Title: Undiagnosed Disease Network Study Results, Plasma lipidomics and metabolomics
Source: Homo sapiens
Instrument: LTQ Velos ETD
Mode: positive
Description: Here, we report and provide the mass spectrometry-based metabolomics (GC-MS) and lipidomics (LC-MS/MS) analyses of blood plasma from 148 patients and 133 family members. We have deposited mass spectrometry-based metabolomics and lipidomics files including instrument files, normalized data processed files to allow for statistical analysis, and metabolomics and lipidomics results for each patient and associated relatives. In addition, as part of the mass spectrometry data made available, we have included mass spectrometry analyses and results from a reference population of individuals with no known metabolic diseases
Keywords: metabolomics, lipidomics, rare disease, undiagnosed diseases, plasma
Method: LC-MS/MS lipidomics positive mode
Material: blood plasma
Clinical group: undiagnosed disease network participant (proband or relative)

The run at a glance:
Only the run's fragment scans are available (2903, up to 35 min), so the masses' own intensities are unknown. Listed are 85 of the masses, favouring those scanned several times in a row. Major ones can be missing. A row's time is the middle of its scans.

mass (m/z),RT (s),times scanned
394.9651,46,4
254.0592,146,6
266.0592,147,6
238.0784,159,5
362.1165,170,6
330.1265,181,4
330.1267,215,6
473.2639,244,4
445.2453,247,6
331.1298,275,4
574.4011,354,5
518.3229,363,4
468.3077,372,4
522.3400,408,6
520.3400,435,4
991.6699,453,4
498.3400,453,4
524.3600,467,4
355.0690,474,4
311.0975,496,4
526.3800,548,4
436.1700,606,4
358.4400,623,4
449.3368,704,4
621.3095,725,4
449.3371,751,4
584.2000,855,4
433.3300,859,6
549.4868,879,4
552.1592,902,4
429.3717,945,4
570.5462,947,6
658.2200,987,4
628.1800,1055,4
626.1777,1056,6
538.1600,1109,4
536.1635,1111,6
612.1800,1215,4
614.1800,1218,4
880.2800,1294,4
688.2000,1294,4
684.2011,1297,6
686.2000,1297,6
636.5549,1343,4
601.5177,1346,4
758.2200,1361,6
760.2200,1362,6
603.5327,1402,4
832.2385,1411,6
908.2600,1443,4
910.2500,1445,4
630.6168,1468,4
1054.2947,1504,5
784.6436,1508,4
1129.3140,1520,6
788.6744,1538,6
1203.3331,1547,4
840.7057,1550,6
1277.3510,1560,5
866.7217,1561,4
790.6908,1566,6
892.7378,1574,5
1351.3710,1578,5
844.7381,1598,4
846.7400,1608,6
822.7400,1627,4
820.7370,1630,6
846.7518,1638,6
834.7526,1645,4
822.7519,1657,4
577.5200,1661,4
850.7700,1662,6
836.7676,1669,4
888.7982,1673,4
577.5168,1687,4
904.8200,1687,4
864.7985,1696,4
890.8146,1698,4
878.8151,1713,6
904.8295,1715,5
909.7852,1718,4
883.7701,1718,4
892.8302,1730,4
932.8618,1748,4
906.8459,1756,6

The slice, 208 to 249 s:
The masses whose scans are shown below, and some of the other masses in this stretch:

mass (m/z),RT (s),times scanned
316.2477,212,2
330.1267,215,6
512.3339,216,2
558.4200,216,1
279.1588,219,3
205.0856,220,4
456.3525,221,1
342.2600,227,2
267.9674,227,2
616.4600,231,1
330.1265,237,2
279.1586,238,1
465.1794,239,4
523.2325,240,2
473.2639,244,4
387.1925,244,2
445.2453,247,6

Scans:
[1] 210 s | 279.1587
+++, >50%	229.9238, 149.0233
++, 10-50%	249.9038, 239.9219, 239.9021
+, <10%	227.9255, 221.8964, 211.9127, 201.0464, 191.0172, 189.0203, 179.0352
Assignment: Best ion formula, uncertain: C16H23O4+.

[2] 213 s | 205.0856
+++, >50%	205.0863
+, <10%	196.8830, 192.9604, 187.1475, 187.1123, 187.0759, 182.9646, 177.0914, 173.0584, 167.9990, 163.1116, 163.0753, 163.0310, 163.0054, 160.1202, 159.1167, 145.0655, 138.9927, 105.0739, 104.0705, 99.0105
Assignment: Best ion formula, uncertain: C12H13O3+.

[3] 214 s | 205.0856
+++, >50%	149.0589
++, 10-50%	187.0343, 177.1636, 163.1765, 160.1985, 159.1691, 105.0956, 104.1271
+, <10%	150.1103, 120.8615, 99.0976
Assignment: Best ion formula, uncertain: C12H13O3+. Some main peaks are unassigned, so the spectrum may be mixed.

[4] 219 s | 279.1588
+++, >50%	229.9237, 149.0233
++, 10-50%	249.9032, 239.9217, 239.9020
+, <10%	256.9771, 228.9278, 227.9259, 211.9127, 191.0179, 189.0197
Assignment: Best ion formula, uncertain: C16H23O4+. Some main peaks are unassigned, so the spectrum may be mixed.

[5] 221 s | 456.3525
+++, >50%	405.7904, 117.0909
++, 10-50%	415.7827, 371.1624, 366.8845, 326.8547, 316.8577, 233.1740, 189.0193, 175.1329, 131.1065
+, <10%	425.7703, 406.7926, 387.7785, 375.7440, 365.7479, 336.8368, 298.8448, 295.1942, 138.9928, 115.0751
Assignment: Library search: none. No formula scored well. By mass alone: 131.1065 C7H15O2+, 117.0909 C6H13O2+, 115.0751 C6H11O2+.

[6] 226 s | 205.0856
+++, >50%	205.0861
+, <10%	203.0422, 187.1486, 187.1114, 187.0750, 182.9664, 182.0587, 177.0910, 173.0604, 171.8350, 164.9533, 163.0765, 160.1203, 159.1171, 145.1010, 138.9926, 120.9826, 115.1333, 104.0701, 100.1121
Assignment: Ion formula C12H13O3+; adduct and structure open. This scan alone may not settle the call.

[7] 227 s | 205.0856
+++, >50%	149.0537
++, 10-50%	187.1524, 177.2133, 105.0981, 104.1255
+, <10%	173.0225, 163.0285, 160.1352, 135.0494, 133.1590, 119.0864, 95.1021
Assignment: Best ion formula, uncertain: C12H13O3+. This scan alone may not settle the call. Some main peaks are unassigned, so the spectrum may be mixed.

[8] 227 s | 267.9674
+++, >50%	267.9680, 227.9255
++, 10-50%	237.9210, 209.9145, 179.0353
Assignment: Likely inorganic or metal-containing ion. Estimated probability 0.80.

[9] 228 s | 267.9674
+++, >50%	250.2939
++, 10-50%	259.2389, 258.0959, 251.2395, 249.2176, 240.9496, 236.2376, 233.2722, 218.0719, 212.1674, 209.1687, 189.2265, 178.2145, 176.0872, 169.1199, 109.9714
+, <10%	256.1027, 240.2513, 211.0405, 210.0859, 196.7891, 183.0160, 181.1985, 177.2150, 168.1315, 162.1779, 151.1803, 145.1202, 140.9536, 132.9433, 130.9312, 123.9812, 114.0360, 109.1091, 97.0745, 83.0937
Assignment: Likely inorganic or metal-containing ion. This scan alone may not settle the call. Estimated probability 0.78.

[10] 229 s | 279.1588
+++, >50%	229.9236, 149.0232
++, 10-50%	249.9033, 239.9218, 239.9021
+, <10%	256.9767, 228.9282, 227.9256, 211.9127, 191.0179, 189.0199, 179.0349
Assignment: Best ion formula, uncertain: C16H23O4+. Some main peaks are unassigned, so the spectrum may be mixed.

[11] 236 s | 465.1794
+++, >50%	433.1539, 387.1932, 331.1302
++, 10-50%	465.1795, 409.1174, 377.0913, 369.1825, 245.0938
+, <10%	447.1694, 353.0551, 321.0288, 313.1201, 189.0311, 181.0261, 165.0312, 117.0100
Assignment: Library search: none. Tentative formulas, best first: C20H35O8P2+, score 0.58. Top candidate: [M+H]+ of C20H34O8P2. Assuming C20H35O8P2+: assigned product ions: 447.1694 C20H33O7P2+, 433.1539 C19H31O7P2+, 409.1174 C16H27O8P2+, 377.0913 C15H23O7P2+, 369.1825 C19H30O5P+, 353.0551 C12H19O8P2+, 321.0288 C11H15O7P2+, 313.1201 C15H22O5P+, 245.0938 C11H18O4P+, 189.0311 C7H10O4P+, 181.0261 C5H10O5P+, 165.0312 C5H10O4P+. Losses from the precursor: CH4O to 433.1539, C4H8 to 409.1174.

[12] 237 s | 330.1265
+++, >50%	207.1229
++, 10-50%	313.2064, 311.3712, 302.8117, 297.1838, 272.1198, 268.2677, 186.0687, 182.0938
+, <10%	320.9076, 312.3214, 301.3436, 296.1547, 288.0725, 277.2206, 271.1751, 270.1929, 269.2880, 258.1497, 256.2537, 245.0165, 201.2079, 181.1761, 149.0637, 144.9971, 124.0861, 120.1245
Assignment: Ion formula C17H20N3O2S+; adduct and structure open. This scan alone may not settle the call. Some main peaks are unassigned, so the spectrum may be mixed.

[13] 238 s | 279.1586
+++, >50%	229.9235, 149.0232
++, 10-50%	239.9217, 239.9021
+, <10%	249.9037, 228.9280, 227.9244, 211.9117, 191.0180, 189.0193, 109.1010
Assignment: [M+H]+ of C16H22O4; a weak lead is Dibutyl phthalate, CCCCOC(=O)c1ccccc1C(=O)OCCCC or something close to it. Some main peaks are unassigned, so the spectrum may be mixed.

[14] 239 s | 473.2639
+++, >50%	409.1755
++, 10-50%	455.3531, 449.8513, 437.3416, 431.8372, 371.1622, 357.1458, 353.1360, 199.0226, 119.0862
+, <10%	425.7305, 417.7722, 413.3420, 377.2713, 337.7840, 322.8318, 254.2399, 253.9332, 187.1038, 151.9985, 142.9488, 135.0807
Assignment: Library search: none. No formula scored well. By mass alone: 135.0807 C9H11O+, 119.0862 C9H11+.

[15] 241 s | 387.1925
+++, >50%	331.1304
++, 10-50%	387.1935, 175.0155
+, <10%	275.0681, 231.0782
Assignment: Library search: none. Tentative formulas, best first: C19H32O6P+, score 0.49. Losses from the precursor: C4H8 to 331.1304.

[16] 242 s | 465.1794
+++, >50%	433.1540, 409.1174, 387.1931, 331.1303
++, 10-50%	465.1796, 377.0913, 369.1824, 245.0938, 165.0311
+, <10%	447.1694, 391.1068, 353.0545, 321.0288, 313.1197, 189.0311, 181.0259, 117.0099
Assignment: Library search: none. Tentative formulas, best first: C20H35O8P2+, score 0.60. Top candidate: [M+H]+ of C20H34O8P2. Assuming C20H35O8P2+: fragments: 447.1694 C20H33O7P2+, 433.1540 C19H31O7P2+, 409.1174 C16H27O8P2+, 377.0913 C15H23O7P2+, 369.1824 C19H30O5P+, 353.0545 C12H19O8P2+, 321.0288 C11H15O7P2+, 313.1197 C15H22O5P+, 245.0938 C11H18O4P+, 189.0311 C7H10O4P+, 181.0259 C5H10O5P+, 165.0311 C5H10O4P+. Losses from the precursor: CH4O to 433.1540, C4H8 to 409.1174.

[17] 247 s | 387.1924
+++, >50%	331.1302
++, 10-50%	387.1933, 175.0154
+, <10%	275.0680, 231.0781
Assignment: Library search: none. Tentative formulas, best first: C19H32O6P+, score 0.54; C24H28NaO3+, score 0.09. Top candidate: [M+H]+ of C19H31O6P. Assuming C19H32O6P+: peaks explained: 331.1302 C15H24O6P+, 275.0680 C11H16O6P+, 231.0781 C10H16O4P+, 175.0154 C6H8O4P+. Losses from the precursor: C4H8 to 331.1302.

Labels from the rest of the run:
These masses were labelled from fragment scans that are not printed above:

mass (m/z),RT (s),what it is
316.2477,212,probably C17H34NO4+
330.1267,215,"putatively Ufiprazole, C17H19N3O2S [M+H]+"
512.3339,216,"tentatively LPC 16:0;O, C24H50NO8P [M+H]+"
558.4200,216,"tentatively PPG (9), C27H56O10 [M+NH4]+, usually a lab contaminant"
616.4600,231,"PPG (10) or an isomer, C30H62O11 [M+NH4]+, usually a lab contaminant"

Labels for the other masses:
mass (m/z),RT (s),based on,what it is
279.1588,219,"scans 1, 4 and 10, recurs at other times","tentatively C16H23O4+ (perhaps background, or a peak's tail)"
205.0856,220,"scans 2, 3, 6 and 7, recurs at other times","tentatively C12H13O3+ (perhaps background, or a peak's tail)"
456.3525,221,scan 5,not assigned
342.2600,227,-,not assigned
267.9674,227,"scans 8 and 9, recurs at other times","probably an inorganic or metal-containing ion (perhaps background, or a peak's tail)"
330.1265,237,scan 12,probably C17H20N3O2S+ (the spectrum may be mixed)
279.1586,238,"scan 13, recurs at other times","tentatively Dibutyl phthalate or an isomer, C16H22O4 [M+H]+ (the spectrum may be mixed), usually a lab contaminant (perhaps background, or a peak's tail)"
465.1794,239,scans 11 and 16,not assigned
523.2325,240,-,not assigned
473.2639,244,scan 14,not assigned
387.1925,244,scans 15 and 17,not assigned
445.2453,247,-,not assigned